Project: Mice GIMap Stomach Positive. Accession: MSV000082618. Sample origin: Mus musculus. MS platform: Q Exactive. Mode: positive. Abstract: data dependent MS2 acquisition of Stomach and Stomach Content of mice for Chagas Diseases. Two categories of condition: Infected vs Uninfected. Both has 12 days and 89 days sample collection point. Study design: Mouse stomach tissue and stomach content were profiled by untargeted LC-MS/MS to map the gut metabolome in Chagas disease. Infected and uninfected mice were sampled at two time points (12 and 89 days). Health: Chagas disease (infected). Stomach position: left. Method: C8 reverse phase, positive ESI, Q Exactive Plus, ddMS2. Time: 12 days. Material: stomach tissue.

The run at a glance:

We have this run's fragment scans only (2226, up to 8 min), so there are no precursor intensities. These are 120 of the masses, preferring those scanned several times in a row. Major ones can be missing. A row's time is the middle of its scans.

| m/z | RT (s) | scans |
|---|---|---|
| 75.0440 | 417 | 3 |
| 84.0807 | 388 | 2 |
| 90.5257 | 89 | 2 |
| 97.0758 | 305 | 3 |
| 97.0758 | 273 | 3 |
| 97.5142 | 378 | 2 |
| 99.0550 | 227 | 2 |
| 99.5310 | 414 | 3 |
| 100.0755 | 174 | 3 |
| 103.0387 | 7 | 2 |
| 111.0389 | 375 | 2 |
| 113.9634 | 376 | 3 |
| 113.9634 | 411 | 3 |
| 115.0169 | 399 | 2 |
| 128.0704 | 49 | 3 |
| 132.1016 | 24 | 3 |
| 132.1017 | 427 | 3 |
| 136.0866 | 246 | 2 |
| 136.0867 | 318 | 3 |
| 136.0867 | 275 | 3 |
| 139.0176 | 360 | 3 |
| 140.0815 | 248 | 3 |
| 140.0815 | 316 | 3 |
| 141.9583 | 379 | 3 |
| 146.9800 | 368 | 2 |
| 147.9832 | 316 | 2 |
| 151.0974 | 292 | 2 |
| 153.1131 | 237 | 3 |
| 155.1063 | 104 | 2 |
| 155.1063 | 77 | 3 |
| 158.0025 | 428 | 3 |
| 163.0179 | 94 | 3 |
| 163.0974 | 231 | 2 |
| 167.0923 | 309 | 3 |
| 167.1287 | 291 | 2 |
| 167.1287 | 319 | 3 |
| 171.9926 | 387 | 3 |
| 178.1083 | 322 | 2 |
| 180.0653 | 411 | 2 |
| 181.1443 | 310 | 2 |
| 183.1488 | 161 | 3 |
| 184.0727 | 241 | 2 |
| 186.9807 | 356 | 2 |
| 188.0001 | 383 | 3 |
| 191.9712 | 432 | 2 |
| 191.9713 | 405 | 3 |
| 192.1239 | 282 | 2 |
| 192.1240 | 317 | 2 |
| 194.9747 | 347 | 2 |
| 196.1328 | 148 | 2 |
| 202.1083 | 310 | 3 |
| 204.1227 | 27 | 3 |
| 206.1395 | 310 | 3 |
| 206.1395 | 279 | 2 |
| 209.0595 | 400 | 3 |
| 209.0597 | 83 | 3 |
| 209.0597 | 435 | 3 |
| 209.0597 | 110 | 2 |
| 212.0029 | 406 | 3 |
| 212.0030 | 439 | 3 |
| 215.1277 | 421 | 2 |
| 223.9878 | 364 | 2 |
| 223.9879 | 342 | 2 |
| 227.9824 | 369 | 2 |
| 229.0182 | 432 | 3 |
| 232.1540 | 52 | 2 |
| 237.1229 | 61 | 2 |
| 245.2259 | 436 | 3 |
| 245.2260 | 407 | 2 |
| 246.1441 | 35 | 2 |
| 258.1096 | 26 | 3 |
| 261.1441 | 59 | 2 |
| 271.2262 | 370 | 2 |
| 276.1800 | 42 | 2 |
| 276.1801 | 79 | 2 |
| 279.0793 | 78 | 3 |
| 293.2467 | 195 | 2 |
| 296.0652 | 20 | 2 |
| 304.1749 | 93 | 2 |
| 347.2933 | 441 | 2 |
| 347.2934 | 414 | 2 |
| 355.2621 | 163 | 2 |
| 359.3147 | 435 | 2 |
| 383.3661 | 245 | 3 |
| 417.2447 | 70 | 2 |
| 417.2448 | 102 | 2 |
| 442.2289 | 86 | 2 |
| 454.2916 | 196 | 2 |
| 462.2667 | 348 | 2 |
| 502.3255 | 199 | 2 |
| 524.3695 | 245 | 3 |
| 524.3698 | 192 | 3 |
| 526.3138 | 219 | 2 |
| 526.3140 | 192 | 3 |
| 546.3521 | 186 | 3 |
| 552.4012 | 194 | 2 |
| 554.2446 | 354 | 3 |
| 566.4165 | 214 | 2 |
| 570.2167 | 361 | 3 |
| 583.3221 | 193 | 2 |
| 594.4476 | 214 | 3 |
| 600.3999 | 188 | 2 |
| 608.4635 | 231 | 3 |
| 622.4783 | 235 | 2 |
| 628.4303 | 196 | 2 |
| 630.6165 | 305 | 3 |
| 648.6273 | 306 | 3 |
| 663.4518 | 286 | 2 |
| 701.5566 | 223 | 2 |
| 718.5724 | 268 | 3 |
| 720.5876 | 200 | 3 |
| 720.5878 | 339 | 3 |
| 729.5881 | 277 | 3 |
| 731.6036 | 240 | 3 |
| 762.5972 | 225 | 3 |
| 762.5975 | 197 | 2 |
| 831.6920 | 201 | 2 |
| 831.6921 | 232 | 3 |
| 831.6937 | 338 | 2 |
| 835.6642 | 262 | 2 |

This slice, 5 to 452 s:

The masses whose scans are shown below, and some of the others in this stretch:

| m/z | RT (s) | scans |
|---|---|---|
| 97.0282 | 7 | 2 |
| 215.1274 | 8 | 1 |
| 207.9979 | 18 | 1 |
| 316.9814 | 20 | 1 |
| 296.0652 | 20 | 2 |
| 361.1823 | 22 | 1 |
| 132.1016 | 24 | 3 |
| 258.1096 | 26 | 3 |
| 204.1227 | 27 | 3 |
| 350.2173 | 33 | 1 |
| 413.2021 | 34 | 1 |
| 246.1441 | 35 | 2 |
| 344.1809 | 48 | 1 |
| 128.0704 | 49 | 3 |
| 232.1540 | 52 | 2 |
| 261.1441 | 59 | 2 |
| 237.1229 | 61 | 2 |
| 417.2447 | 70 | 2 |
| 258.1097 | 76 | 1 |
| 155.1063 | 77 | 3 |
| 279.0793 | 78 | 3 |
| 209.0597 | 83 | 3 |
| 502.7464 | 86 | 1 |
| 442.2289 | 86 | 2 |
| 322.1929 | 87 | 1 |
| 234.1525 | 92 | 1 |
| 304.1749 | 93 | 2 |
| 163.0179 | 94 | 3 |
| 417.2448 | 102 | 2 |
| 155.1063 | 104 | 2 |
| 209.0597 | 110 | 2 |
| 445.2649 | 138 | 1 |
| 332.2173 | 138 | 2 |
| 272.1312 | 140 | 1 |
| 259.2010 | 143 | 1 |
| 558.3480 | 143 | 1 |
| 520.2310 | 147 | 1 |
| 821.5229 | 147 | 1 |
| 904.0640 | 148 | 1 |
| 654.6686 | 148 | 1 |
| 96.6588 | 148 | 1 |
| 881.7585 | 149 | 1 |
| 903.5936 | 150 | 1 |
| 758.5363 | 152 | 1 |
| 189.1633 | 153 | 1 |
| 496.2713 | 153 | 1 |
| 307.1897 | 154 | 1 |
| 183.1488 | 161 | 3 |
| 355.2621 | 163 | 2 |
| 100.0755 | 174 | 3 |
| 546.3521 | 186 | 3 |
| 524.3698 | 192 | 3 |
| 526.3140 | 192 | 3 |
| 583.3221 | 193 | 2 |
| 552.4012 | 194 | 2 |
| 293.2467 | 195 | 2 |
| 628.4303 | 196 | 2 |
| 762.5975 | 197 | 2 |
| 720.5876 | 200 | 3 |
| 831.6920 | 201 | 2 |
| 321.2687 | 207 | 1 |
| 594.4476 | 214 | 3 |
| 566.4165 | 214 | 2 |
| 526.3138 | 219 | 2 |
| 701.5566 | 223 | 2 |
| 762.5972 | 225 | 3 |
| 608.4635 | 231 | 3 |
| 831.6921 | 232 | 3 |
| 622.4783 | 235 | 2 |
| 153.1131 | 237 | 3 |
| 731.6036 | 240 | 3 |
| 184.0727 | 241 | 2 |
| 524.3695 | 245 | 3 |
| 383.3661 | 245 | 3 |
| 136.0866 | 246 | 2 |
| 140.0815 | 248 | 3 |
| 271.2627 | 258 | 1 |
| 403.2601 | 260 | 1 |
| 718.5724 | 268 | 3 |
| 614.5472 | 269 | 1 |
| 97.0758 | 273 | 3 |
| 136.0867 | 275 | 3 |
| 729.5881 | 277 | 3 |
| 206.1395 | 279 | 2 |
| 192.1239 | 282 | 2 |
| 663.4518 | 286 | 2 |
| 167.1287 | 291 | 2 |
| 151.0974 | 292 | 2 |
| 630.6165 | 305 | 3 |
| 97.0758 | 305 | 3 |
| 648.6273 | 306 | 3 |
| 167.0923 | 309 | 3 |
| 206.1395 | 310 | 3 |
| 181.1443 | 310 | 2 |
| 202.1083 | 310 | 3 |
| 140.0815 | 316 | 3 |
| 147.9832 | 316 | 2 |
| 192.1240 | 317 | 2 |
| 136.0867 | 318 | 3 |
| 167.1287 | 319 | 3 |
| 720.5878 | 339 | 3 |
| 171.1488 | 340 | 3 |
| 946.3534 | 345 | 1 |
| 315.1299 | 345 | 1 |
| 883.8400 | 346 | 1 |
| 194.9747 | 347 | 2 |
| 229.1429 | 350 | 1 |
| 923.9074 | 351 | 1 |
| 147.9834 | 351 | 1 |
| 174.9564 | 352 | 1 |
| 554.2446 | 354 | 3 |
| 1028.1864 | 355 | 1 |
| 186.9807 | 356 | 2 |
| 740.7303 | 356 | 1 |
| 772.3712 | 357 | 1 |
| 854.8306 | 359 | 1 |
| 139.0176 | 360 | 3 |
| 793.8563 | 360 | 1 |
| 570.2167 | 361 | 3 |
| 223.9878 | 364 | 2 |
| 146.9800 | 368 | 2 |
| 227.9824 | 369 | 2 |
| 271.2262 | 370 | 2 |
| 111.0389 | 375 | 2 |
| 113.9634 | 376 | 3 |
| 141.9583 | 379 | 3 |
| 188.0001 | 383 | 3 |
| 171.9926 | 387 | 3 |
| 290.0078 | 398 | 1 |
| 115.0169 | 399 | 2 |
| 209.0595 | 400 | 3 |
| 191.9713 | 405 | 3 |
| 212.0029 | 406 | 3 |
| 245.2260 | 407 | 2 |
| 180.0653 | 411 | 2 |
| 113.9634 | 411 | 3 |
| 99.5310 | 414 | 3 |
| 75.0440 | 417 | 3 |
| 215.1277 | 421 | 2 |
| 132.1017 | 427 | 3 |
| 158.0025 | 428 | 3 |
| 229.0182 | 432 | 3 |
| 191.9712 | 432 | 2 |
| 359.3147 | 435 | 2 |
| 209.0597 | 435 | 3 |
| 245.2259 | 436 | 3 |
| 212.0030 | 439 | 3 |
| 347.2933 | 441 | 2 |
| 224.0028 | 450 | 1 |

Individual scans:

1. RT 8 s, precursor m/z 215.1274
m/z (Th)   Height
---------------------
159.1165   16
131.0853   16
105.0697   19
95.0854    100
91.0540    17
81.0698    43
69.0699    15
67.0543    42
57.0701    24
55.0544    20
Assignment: Likely formula C11H18O4 ([M+H]+, ion C11H19O4+).
Peak assignments: m/z 55.0544 C4H7+; m/z 57.0701 C4H9+; m/z 67.0543 C5H7+; m/z 69.0699 C5H9+; m/z 81.0698 C6H9+; m/z 91.0540 C7H7+; m/z 95.0854 C7H11+; m/z 105.0697 C8H9+; m/z 131.0853 C10H11+

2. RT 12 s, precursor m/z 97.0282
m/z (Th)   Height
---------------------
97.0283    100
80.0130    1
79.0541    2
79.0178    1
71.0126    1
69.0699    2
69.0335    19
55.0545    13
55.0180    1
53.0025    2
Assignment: Ion formula C5H5O2+; adduct and structure open. Possibly formed in the source.
Peak assignments: m/z 53.0025 C3HO+ (C2H4O lost); m/z 55.0180 C3H3O+ (C2H2O lost); m/z 69.0335 C4H5O+ (CO lost); m/z 71.0126 C3H3O2+ (C2H2 lost); m/z 79.0178 C5H3O+ (H2O lost); m/z 97.0283 precursor

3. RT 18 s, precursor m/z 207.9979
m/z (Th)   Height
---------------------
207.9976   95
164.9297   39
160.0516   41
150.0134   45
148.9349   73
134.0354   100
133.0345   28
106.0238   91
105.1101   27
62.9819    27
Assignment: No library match. Formula: undetermined.

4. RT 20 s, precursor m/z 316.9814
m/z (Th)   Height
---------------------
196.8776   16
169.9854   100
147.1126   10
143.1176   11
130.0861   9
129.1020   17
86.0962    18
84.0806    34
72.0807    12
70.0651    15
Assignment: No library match. Formula: undetermined. Small ions: 86.0962 C5H12N+, 84.0806 C5H10N+, 72.0807 C4H10N+, 70.0651 C4H8N+.

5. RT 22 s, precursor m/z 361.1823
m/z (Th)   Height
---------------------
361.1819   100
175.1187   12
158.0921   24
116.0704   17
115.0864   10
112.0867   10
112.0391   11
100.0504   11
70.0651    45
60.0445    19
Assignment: Likely formula C13H24N6O6 ([M+H]+, ion C13H25N6O6+). Class: Polypeptides.
Peak assignments: m/z 60.0445 C2H6NO+; m/z 70.0651 C4H8N+; m/z 100.0504 C3H6N3O+; m/z 112.0391 C5H6NO2+; m/z 112.0867 C5H10N3+; m/z 115.0864 C5H11N2O+; m/z 116.0704 C5H10NO2+; m/z 158.0921 C6H12N3O2+; m/z 175.1187 C6H15N4O2+; m/z 361.1819 precursor

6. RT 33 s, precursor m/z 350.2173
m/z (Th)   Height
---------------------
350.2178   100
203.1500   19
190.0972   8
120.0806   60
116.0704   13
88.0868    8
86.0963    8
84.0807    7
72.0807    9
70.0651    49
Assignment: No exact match. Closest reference: 2-(2-amino-3-phenylpropanamido)-5-carbamimidamidopentanoic acid, NC(N)=NCCCC(NC(=O)C(N)Cc1ccccc1)C(=O)O ([M+H]+ 322.1874), shifted by +28.0313 (+C2H4). (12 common, 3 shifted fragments) Ion C17H28N5O3+, neutral C17H27N5O3. The formula is firmer than the structure.
Peak assignments: m/z 70.0651 C4H8N+; m/z 72.0807 C4H10N+; m/z 88.0868 C3H10N3+; m/z 116.0704 C5H10NO2+; m/z 120.0806 C8H10N+; m/z 190.0972 C10H12N3O+; m/z 203.1500 C8H19N4O2+; m/z 350.2178 precursor

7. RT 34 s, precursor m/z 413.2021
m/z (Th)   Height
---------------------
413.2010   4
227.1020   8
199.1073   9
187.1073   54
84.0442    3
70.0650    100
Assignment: Likely formula C18H28N4O7 ([M+H]+, ion C18H29N4O7+). Class: Polypeptides.
Peak assignments: m/z 70.0650 C4H8N+; m/z 187.1073 C8H15N2O3+; m/z 199.1073 C9H15N2O3+; m/z 227.1020 C10H15N2O4+; m/z 413.2010 precursor
Possible structures for C18H28N4O7 [M+H]+ (probability): CC(NC(=O)C1CCCN1C(=O)C(CCC(=O)O)NC(=O)C1CCCN1)C(=O)O (in silico): 0.20; none of these: 0.80

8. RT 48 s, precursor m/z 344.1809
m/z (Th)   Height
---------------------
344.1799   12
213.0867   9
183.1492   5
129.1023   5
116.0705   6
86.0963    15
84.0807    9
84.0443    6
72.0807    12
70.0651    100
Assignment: Likely formula C15H25N3O6 ([M+H]+, ion C15H26N3O6+). Class: Carboxylic acids and derivatives.
Peak assignments: m/z 70.0651 C4H8N+; m/z 72.0807 C4H10N+; m/z 84.0443 C4H6NO+; m/z 84.0807 C5H10N+; m/z 86.0963 C5H12N+; m/z 116.0705 C5H10NO2+; m/z 129.1023 C6H13N2O+; m/z 183.1492 C10H19N2O+; m/z 213.0867 C9H13N2O4+; m/z 344.1799 precursor
Possible structures for C15H25N3O6 [M+H]+ (probability): Glu-Val-Pro, CC(C)C(NC(=O)C(N)CCC(=O)O)C(=O)N1CCCC1C(=O)O: 0.50; Val-Glu-Pro, CC(C)C(N)C(=O)NC(CCC(=O)O)C(=O)N1CCCC1C(=O)O: 0.04; Pro-Glu-Val, CC(C)C(NC(=O)C(CCC(=O)O)NC(=O)C1CCCN1)C(=O)O: 0.04; none of these: 0.42

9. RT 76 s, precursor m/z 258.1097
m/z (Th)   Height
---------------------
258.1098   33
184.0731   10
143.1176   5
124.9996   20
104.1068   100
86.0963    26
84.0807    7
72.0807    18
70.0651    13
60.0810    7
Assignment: Formula C10H21NO4 ([M+K]+), rings plus double bonds: 1. No structure assigned.
Peak assignments: m/z 60.0810 C3H10N+; m/z 70.0651 C4H8N+; m/z 72.0807 C4H10N+; m/z 84.0807 C5H10N+; m/z 86.0963 C5H12N+; m/z 104.1068 C5H14NO+; m/z 124.9996 C4H6KO2+; m/z 258.1098 precursor

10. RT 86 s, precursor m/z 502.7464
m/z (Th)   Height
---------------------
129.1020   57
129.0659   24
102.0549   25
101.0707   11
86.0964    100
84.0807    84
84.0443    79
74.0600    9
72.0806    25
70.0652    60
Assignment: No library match. Formula: undetermined. Small ions: 129.1020 C6H13N2O+, 129.0659 C5H9N2O2+, 102.0549 C4H8NO2+, 101.0707 C4H9N2O+, 86.0964 C5H12N+, 84.0807 C5H10N+, 84.0443 C4H6NO+, 74.0600 C3H8NO+, 72.0806 C4H10N+, 70.0652 C4H8N+.

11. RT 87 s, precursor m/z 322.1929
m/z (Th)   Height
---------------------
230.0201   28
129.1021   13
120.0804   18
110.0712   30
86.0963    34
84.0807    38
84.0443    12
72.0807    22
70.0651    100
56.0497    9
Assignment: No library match. Formula: undetermined. Small ions: 129.1021 C6H13N2O+, 120.0804 C8H10N+, 110.0712 C5H8N3+, 86.0963 C5H12N+, 84.0807 C5H10N+, 84.0443 C4H6NO+, 72.0807 C4H10N+, 70.0651 C4H8N+, 56.0497 C3H6N+.

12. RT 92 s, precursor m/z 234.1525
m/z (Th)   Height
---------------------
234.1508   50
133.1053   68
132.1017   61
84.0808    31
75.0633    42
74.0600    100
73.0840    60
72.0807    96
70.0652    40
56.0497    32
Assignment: Likely formula C10H20N2O4 ([M+H]+, ion C10H21N2O4+). Class: Carboxylic acids and derivatives. What was isolated is the M+1 isotope of that ion.

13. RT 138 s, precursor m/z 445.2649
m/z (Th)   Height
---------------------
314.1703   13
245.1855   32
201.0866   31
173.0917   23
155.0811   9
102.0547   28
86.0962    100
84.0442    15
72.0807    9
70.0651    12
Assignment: Likely formula C20H36N4O7 ([M+H]+, ion C20H37N4O7+). Class: Polypeptides.
Peak assignments: m/z 70.0651 C4H8N+; m/z 72.0807 C4H10N+; m/z 84.0442 C4H6NO+; m/z 86.0962 C5H12N+; m/z 102.0547 C4H8NO2+; m/z 155.0811 C7H11N2O2+; m/z 173.0917 C7H13N2O3+; m/z 201.0866 C8H13N2O4+; m/z 245.1855 C12H25N2O3+; m/z 314.1703 C14H24N3O5+

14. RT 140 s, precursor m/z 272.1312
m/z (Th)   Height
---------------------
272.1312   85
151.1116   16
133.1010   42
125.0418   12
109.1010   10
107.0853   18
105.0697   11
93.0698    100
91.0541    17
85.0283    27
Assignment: Ion formula probably C13H22NO3S+. This ion alone may not settle the call.
Peak assignments: m/z 85.0283 C4H5O2+; m/z 91.0541 C7H7+; m/z 93.0698 C7H9+; m/z 105.0697 C8H9+; m/z 107.0853 C8H11+; m/z 109.1010 C8H13+; m/z 125.0418 C7H9S+; m/z 133.1010 C10H13+; m/z 151.1116 C10H15O+; m/z 272.1312 precursor

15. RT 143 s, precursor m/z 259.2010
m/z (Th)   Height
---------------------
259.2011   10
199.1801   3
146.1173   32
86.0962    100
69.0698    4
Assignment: Likely formula C13H26N2O3 ([M+H]+, ion C13H27N2O3+). Class: Carboxylic acids and derivatives.
Peak assignments: m/z 69.0698 C5H9+; m/z 86.0962 C5H12N+; m/z 146.1173 C7H16NO2+; m/z 259.2011 precursor

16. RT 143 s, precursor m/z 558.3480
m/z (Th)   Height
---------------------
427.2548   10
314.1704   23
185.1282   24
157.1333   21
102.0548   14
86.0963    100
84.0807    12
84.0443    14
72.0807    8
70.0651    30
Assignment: Likely formula C26H47N5O8 ([M+H]+, ion C26H48N5O8+). Class: Carboxylic acids and derivatives.
Peak assignments: m/z 70.0651 C4H8N+; m/z 72.0807 C4H10N+; m/z 84.0443 C4H6NO+; m/z 84.0807 C5H10N+; m/z 86.0963 C5H12N+; m/z 102.0548 C4H8NO2+; m/z 157.1333 C8H17N2O+; m/z 185.1282 C9H17N2O2+; m/z 314.1704 C14H24N3O5+; m/z 427.2548 C20H35N4O6+

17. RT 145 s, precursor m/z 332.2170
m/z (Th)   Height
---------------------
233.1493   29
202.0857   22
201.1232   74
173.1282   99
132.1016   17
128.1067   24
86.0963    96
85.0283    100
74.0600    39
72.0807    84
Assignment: Likely formula C15H29N3O5 ([M+H]+, ion C15H30N3O5+). Class: Carboxylic acids and derivatives.
Peak assignments: m/z 72.0807 C4H10N+; m/z 74.0600 C3H8NO+; m/z 85.0283 C4H5O2+; m/z 86.0963 C5H12N+; m/z 128.1067 C7H14NO+; m/z 132.1016 C6H14NO2+; m/z 173.1282 C8H17N2O2+; m/z 201.1232 C9H17N2O3+; m/z 233.1493 C10H21N2O4+ (C5H9NO lost)
Possible structures for C15H29N3O5 [M+H]+ (probability): Ser-Ile-Ile, CCC(C)C(NC(=O)C(NC(=O)C(N)CO)C(C)CC)C(=O)O: 0.06; Ser-Leu-Leu, CC(C)CC(NC(=O)C(CC(C)C)NC(=O)C(N)CO)C(=O)O: 0.05; Ser-Leu-Ile, CCC(C)C(NC(=O)C(CC(C)C)NC(=O)C(N)CO)C(=O)O: 0.04; none of these: 0.85

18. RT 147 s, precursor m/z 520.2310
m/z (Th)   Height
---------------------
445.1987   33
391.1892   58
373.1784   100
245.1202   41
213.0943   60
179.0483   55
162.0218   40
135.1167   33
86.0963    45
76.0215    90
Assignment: Likely formula C22H37N3O9S ([M+H]+, ion C22H38N3O9S+). Class: Carboxylic acids and derivatives.
Peak assignments: m/z 76.0215 C2H6NS+; m/z 86.0963 C5H12N+; m/z 135.1167 C10H15+; m/z 162.0218 C5H8NO3S+; m/z 213.0943 C11H17O2S+; m/z 245.1202 C12H21O3S+; m/z 373.1784 C17H29N2O5S+; m/z 391.1892 C17H31N2O6S+; m/z 445.1987 C20H33N2O7S+ (C2H5NO2 lost)

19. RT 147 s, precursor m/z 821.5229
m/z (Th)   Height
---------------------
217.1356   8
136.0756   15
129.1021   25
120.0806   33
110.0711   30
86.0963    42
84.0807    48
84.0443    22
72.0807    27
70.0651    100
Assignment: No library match. Formula: undetermined. Small ions: 136.0756 C8H10NO+, 129.1021 C6H13N2O+, 120.0806 C8H10N+, 110.0711 C5H8N3+, 86.0963 C5H12N+, 84.0807 C5H10N+, 84.0443 C4H6NO+, 72.0807 C4H10N+, 70.0651 C4H8N+.

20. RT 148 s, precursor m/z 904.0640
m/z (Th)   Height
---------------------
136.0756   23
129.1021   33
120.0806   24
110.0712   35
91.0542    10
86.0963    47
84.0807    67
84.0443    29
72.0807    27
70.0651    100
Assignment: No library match. Formula: undetermined. Small ions: 136.0756 C8H10NO+, 129.1021 C6H13N2O+, 120.0806 C8H10N+, 110.0712 C5H8N3+, 91.0542 C7H7+, 86.0963 C5H12N+, 84.0807 C5H10N+, 84.0443 C4H6NO+, 72.0807 C4H10N+, 70.0651 C4H8N+.

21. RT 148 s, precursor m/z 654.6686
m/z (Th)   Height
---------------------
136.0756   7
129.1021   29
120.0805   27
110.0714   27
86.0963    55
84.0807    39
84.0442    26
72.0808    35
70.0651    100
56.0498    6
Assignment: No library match. Formula: undetermined. Small ions: 136.0756 C8H10NO+, 129.1021 C6H13N2O+, 120.0805 C8H10N+, 110.0714 C5H8N3+, 86.0963 C5H12N+, 84.0807 C5H10N+, 84.0442 C4H6NO+, 72.0808 C4H10N+, 70.0651 C4H8N+, 56.0498 C3H6N+.

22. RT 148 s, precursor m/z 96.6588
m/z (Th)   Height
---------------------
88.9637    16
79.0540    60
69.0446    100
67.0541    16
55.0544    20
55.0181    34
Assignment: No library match. Formula: undetermined.

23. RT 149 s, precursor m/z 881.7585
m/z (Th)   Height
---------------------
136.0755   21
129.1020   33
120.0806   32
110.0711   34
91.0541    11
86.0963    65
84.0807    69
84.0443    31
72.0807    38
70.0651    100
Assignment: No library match. Formula: undetermined. Small ions: 136.0755 C8H10NO+, 129.1020 C6H13N2O+, 120.0806 C8H10N+, 110.0711 C5H8N3+, 91.0541 C7H7+, 86.0963 C5H12N+, 84.0807 C5H10N+, 84.0443 C4H6NO+, 72.0807 C4H10N+, 70.0651 C4H8N+.

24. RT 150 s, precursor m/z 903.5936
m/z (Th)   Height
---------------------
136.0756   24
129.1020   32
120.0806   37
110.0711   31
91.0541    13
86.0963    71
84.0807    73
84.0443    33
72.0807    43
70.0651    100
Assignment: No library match. Formula: undetermined. Small ions: 136.0756 C8H10NO+, 129.1020 C6H13N2O+, 120.0806 C8H10N+, 110.0711 C5H8N3+, 91.0541 C7H7+, 86.0963 C5H12N+, 84.0807 C5H10N+, 84.0443 C4H6NO+, 72.0807 C4H10N+, 70.0651 C4H8N+.

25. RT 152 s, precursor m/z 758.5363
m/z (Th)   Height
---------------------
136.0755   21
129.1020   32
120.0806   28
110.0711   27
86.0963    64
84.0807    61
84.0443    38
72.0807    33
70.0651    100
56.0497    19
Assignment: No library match. Candidate ion formulas, none certain: C37H72N7O9+ 0.26. Small ions: 136.0755 C8H10NO+, 129.1020 C6H13N2O+, 120.0806 C8H10N+, 110.0711 C5H8N3+, 86.0963 C5H12N+, 84.0807 C5H10N+, 84.0443 C4H6NO+, 72.0807 C4H10N+, 70.0651 C4H8N+, 56.0497 C3H6N+.

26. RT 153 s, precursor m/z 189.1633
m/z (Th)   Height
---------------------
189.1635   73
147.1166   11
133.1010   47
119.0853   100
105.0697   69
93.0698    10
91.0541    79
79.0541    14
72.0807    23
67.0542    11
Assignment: Ion formula C14H21+; adduct and structure open.
Peak assignments: m/z 67.0542 C5H7+; m/z 79.0541 C6H7+; m/z 91.0541 C7H7+ (C7H14 lost); m/z 93.0698 C7H9+ (C7H12 lost); m/z 105.0697 C8H9+ (C6H12 lost); m/z 119.0853 C9H11+ (C5H10 lost); m/z 133.1010 C10H13+ (C4H8 lost); m/z 147.1166 C11H15+ (C3H6 lost); m/z 189.1635 precursor

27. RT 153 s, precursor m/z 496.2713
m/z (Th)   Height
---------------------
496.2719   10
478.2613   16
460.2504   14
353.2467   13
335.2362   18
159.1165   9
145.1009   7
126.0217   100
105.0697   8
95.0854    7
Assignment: Likely formula C26H41NO6S ([M+H]+, ion C26H42NO6S+). Class: Steroids and steroid derivatives.
Peak assignments: m/z 95.0854 C7H11+; m/z 105.0697 C8H9+; m/z 126.0217 C2H8NO3S+; m/z 145.1009 C11H13+; m/z 159.1165 C12H15+; m/z 335.2362 C24H31O+; m/z 353.2467 C24H33O2+; m/z 460.2504 C26H38NO4S+ (2 H2O lost); m/z 478.2613 C26H40NO5S+ (H2O lost); m/z 496.2719 precursor

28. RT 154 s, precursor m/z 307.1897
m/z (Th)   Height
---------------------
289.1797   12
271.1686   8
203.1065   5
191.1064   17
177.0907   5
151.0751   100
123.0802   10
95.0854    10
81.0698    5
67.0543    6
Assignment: Ion formula C18H27O4+; adduct and structure open.
Peak assignments: m/z 67.0543 C5H7+; m/z 81.0698 C6H9+; m/z 95.0854 C7H11+; m/z 123.0802 C8H11O+; m/z 151.0751 C9H11O2+; m/z 177.0907 C11H13O2+; m/z 191.1064 C12H15O2+; m/z 203.1065 C13H15O2+; m/z 271.1686 C18H23O2+ (2 H2O lost); m/z 289.1797 C18H25O3+ (H2O lost)

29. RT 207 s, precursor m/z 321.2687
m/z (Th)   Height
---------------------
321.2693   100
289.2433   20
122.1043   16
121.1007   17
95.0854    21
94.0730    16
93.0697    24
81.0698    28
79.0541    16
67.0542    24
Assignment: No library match. Formula: undetermined. Precursor loses CH4O to 289.2433. Small ions: 121.1007 C9H13+, 95.0854 C7H11+, 93.0697 C7H9+, 81.0698 C6H9+, 79.0541 C6H7+, 67.0542 C5H7+.

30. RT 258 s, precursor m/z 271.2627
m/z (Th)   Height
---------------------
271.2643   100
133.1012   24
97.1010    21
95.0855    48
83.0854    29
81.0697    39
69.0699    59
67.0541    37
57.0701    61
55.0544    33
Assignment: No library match. Formula: undetermined. Small ions: 97.1010 C7H13+, 83.0854 C6H11+, 69.0699 C5H9+, 67.0541 C5H7+, 57.0701 C4H9+, 55.0544 C4H7+.

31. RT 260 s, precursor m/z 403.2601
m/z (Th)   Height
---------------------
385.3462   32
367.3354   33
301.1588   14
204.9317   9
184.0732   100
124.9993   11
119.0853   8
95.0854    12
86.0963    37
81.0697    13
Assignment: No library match. Formula: undetermined. Small ions: 119.0853 C9H11+, 95.0854 C7H11+, 86.0963 C5H12N+, 81.0697 C6H9+.

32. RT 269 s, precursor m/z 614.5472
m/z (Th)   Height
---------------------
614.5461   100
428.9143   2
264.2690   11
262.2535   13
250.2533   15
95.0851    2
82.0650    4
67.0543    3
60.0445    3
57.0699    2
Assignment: A weak lead: Cer 38:2;O2, C38H73NO3, [M+Na]+. This ion alone may not settle the call.
Peak assignments: m/z 57.0699 C4H9+; m/z 60.0445 C2H6NO+; m/z 67.0543 C5H7+; m/z 82.0650 C5H8N+; m/z 95.0851 C7H11+; m/z 250.2533 C17H32N+; m/z 264.2690 C18H34N+; m/z 614.5461 precursor

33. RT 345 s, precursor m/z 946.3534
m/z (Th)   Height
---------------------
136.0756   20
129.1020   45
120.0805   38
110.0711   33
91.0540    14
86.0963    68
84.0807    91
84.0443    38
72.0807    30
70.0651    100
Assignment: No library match. Formula: undetermined. Small ions: 136.0756 C8H10NO+, 129.1020 C6H13N2O+, 120.0805 C8H10N+, 110.0711 C5H8N3+, 91.0540 C7H7+, 86.0963 C5H12N+, 84.0807 C5H10N+, 84.0443 C4H6NO+, 72.0807 C4H10N+, 70.0651 C4H8N+.

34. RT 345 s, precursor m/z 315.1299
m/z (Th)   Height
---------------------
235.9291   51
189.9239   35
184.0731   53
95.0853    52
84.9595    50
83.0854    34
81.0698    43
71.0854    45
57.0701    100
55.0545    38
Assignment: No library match. Formula: undetermined. Small ions: 95.0853 C7H11+, 83.0854 C6H11+, 81.0698 C6H9+, 71.0854 C5H11+, 57.0701 C4H9+, 55.0545 C4H7+.

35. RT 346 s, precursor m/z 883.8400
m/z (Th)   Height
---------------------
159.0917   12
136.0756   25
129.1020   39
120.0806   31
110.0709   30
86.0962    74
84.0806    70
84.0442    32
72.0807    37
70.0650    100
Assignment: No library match. Formula: undetermined. Small ions: 159.0917 C10H11N2+, 136.0756 C8H10NO+, 129.1020 C6H13N2O+, 120.0806 C8H10N+, 110.0709 C5H8N3+, 86.0962 C5H12N+, 84.0806 C5H10N+, 84.0442 C4H6NO+, 72.0807 C4H10N+, 70.0650 C4H8N+.

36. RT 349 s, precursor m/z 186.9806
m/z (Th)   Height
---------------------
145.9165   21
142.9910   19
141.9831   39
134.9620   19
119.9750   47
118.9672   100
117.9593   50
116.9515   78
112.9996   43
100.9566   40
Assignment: Likely inorganic or metal-containing ion.

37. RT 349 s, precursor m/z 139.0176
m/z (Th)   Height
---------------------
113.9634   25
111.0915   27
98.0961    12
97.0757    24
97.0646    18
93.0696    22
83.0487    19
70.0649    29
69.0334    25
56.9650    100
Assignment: Likely calcium adduct ion: CaC4H7N2O+. A better scan would help confirm this.

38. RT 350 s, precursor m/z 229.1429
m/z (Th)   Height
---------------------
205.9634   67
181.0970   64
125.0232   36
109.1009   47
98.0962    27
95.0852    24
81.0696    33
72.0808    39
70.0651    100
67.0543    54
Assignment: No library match. Formula: undetermined. Small ions: 109.1009 C8H13+, 98.0962 C6H12N+, 95.0852 C7H11+, 81.0696 C6H9+, 72.0808 C4H10N+, 70.0651 C4H8N+, 67.0543 C5H7+.

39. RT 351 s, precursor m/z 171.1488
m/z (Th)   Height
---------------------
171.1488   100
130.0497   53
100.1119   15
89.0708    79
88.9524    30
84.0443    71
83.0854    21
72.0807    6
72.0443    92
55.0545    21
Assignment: Likely formula C9H18N2O ([M+H]+, ion C9H19N2O+).
Peak assignments: m/z 55.0545 C4H7+; m/z 72.0443 C3H6NO+ (C6H13N lost); m/z 72.0807 C4H10N+ (C5H9NO lost); m/z 83.0854 C6H11+ (C3H8N2O lost); m/z 84.0443 C4H6NO+ (C5H13N lost); m/z 89.0708 C3H9N2O+ (C6H10 lost); m/z 100.1119 C6H14N+ (C3H5NO lost); m/z 171.1488 precursor

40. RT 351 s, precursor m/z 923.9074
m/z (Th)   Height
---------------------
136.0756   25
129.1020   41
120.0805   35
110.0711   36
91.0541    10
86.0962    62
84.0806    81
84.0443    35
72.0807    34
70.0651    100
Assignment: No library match. Formula: undetermined. Small ions: 136.0756 C8H10NO+, 129.1020 C6H13N2O+, 120.0805 C8H10N+, 110.0711 C5H8N3+, 91.0541 C7H7+, 86.0962 C5H12N+, 84.0806 C5H10N+, 84.0443 C4H6NO+, 72.0807 C4H10N+, 70.0651 C4H8N+.

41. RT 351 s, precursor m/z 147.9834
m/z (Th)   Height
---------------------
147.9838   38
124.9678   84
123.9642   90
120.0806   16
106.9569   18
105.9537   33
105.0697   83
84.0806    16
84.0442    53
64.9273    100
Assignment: Likely inorganic or metal-containing ion.

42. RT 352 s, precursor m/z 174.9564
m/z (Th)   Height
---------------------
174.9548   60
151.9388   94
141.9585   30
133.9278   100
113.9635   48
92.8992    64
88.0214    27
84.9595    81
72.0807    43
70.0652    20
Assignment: Likely inorganic or metal-containing ion.

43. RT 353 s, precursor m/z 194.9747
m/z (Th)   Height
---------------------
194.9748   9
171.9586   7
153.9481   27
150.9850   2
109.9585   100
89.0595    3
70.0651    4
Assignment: Likely inorganic or metal-containing ion. A better scan would help confirm this.

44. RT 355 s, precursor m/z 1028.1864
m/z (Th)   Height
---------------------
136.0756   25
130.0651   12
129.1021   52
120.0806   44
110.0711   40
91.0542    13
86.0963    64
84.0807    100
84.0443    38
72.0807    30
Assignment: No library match. Formula: undetermined. Small ions: 136.0756 C8H10NO+, 130.0651 C9H8N+, 129.1021 C6H13N2O+, 120.0806 C8H10N+, 110.0711 C5H8N3+, 91.0542 C7H7+, 86.0963 C5H12N+, 84.0807 C5H10N+, 84.0443 C4H6NO+, 72.0807 C4H10N+.

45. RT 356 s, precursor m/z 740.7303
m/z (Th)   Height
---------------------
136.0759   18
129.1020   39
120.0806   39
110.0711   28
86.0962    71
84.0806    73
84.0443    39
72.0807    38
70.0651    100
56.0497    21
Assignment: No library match. Formula: undetermined. Small ions: 136.0759 C8H10NO+, 129.1020 C6H13N2O+, 120.0806 C8H10N+, 110.0711 C5H8N3+, 86.0962 C5H12N+, 84.0806 C5H10N+, 84.0443 C4H6NO+, 72.0807 C4H10N+, 70.0651 C4H8N+, 56.0497 C3H6N+.

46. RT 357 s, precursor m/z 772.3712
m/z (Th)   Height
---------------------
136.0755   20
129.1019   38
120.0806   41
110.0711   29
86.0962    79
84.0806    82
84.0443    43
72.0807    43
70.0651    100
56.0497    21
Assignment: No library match. Formula: undetermined. Small ions: 136.0755 C8H10NO+, 129.1019 C6H13N2O+, 120.0806 C8H10N+, 110.0711 C5H8N3+, 86.0962 C5H12N+, 84.0806 C5H10N+, 84.0443 C4H6NO+, 72.0807 C4H10N+, 70.0651 C4H8N+, 56.0497 C3H6N+.

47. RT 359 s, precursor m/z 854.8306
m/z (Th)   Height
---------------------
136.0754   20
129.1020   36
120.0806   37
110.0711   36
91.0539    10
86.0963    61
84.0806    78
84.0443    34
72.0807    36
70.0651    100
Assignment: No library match. Formula: undetermined. Small ions: 136.0754 C8H10NO+, 129.1020 C6H13N2O+, 120.0806 C8H10N+, 110.0711 C5H8N3+, 91.0539 C7H7+, 86.0963 C5H12N+, 84.0806 C5H10N+, 84.0443 C4H6NO+, 72.0807 C4H10N+, 70.0651 C4H8N+.

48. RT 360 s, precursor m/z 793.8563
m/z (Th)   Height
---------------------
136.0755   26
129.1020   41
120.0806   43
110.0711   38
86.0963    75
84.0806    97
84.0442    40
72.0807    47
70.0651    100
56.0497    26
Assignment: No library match. Formula: undetermined. Small ions: 136.0755 C8H10NO+, 129.1020 C6H13N2O+, 120.0806 C8H10N+, 110.0711 C5H8N3+, 86.0963 C5H12N+, 84.0806 C5H10N+, 84.0442 C4H6NO+, 72.0807 C4H10N+, 70.0651 C4H8N+, 56.0497 C3H6N+.

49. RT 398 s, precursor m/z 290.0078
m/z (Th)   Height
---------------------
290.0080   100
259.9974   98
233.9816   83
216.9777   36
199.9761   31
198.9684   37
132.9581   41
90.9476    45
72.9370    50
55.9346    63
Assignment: Likely iron adduct ion: FeC9H14O7+.

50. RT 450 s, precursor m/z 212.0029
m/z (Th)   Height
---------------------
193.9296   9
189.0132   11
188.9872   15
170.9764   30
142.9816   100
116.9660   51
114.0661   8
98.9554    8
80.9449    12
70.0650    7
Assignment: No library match. Formula: undetermined.

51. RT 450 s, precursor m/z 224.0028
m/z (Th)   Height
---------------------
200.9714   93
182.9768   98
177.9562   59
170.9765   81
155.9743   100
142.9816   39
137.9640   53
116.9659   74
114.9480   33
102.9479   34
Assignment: Likely inorganic or metal-containing ion.

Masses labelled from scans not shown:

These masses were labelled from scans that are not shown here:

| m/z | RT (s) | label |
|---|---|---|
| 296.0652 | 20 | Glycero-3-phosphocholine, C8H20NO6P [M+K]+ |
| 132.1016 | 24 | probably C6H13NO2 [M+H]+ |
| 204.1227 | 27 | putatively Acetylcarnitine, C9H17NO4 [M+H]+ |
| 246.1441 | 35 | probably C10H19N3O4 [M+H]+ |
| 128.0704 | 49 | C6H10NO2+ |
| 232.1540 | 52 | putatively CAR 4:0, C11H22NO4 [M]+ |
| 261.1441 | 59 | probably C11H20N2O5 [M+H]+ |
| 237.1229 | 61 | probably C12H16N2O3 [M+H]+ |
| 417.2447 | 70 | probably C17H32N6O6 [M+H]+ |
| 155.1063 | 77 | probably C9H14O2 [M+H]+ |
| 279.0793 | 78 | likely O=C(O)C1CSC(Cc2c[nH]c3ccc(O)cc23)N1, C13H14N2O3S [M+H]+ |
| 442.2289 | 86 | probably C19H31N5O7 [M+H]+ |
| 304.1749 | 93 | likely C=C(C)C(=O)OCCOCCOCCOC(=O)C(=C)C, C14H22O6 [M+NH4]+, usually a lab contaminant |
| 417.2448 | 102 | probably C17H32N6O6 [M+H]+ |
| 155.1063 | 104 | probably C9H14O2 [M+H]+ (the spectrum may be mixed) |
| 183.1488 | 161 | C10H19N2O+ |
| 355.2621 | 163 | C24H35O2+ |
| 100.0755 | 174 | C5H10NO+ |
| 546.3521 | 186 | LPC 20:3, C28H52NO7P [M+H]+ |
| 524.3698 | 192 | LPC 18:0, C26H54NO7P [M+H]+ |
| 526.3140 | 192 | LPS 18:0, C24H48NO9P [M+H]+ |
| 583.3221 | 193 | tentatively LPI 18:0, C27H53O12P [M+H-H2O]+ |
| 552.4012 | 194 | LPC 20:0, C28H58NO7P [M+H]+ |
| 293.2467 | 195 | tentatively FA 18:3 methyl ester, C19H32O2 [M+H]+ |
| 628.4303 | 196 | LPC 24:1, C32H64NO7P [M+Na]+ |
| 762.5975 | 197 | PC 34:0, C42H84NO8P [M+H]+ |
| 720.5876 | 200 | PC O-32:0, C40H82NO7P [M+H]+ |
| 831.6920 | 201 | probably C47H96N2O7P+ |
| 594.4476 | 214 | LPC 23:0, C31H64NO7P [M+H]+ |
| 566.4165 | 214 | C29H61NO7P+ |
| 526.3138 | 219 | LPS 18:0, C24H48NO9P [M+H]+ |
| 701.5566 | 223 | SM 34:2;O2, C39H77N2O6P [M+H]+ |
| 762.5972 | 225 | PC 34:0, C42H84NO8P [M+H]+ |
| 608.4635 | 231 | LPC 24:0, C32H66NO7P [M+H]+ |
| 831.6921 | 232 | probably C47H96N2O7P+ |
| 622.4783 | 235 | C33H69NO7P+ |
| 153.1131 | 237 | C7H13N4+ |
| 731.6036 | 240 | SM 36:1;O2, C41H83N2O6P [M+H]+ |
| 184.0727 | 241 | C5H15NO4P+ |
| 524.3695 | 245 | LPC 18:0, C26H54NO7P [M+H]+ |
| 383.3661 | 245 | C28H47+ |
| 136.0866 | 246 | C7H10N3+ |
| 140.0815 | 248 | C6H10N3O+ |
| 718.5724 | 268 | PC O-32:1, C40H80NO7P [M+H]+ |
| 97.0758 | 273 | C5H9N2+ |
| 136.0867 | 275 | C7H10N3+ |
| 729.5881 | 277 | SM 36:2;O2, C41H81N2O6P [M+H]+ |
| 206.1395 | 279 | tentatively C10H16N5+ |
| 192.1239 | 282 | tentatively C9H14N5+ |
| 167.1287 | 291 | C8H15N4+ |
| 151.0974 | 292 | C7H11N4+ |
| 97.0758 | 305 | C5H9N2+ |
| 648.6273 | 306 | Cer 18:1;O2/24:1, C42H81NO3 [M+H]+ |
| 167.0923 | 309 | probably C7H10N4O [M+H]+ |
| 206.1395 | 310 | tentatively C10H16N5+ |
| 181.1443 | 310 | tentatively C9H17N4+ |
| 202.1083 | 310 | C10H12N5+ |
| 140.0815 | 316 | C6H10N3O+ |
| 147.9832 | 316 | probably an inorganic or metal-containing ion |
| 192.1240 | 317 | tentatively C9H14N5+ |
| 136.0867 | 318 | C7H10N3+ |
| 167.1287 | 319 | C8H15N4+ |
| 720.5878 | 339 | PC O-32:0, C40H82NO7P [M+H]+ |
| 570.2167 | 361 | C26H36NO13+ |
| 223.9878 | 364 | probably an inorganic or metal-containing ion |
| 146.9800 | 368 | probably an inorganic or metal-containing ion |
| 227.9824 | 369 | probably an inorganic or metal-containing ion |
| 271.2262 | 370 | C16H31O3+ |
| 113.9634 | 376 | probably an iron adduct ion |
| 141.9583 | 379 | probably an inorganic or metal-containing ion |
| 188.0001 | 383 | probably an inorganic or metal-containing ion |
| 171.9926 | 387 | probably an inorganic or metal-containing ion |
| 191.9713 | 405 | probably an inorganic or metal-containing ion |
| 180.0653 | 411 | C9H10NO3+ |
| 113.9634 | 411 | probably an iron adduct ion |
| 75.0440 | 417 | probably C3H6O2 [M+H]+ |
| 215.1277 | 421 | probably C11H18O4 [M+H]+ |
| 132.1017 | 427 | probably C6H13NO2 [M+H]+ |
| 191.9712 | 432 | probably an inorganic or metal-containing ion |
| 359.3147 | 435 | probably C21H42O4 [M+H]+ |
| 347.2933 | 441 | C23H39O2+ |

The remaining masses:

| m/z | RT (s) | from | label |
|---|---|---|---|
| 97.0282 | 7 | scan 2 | C5H5O2+ |
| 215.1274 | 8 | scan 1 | probably C11H18O4 [M+H]+ |
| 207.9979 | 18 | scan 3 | unknown |
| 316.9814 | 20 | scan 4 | unknown |
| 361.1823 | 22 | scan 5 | probably C13H24N6O6 [M+H]+ |
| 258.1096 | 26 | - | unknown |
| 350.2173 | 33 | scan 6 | probably C17H27N5O3 [M+H]+ |
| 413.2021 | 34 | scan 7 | probably C18H28N4O7 [M+H]+ |
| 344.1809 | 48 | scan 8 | probably C15H25N3O6 [M+H]+ |
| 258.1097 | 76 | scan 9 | probably C10H21NO4 [M+K]+ |
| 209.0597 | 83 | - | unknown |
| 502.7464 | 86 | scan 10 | unknown |
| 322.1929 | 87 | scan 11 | unknown |
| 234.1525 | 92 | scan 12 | perhaps an isotope peak of C10H21N2O4+ |
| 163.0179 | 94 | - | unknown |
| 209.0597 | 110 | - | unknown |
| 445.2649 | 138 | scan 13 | probably C20H36N4O7 [M+H]+ |
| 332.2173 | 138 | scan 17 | probably C15H29N3O5 [M+H]+ |
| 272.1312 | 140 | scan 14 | tentatively C13H22NO3S+ |
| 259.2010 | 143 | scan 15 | probably C13H26N2O3 [M+H]+ |
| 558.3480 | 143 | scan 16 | probably C26H47N5O8 [M+H]+ |
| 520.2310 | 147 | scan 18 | probably C22H37N3O9S [M+H]+ |
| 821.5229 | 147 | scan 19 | unknown |
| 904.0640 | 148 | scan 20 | unknown |
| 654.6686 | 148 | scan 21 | unknown |
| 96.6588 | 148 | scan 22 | unknown |
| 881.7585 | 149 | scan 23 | unknown |
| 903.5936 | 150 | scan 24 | unknown |
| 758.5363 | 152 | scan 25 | unknown |
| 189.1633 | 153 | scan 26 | C14H21+ |
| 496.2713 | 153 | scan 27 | probably C26H41NO6S [M+H]+ |
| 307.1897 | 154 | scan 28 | C18H27O4+ |
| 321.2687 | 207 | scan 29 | unknown |
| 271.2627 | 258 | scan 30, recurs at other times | unknown (perhaps background, or a peak's tail) |
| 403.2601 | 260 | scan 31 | unknown |
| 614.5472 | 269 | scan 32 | tentatively Cer 38:2;O2, C38H73NO3 [M+Na]+ |
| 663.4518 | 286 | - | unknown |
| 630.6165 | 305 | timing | probably [M+H-H2O]+ of the molecule that gives 648.6273 (Cer 18:1;O2/24:1) |
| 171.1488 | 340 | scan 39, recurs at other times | probably C9H18N2O [M+H]+ (perhaps background, or a peak's tail) |
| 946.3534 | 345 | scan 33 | unknown |
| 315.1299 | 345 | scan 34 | unknown |
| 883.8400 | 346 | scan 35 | unknown |
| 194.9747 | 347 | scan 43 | probably an inorganic or metal-containing ion |
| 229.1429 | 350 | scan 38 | unknown |
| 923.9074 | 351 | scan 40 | unknown |
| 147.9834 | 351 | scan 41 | probably an inorganic or metal-containing ion |
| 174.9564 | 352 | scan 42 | probably an inorganic or metal-containing ion |
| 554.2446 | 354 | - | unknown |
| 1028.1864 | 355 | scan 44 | unknown |
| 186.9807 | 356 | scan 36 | probably an inorganic or metal-containing ion |
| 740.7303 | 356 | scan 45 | unknown |
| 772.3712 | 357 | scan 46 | unknown |
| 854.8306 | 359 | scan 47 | unknown |
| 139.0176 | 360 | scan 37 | probably a calcium adduct ion |
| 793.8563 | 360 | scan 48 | unknown |
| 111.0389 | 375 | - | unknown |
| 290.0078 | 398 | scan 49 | probably an iron adduct ion |
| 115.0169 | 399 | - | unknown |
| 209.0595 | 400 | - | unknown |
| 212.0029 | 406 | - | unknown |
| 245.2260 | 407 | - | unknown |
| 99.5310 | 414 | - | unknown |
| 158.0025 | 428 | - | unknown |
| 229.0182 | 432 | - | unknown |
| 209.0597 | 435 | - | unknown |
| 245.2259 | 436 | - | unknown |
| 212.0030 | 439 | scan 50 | unknown |
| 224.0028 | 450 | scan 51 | probably an inorganic or metal-containing ion |

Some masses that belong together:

- At 306 s, 2 masses probably come from one molecule, Cer 18:1;O2/24:1 (C42H81NO3): 648.6273 [M+H]+ and 630.6165 [M+H-H2O]+.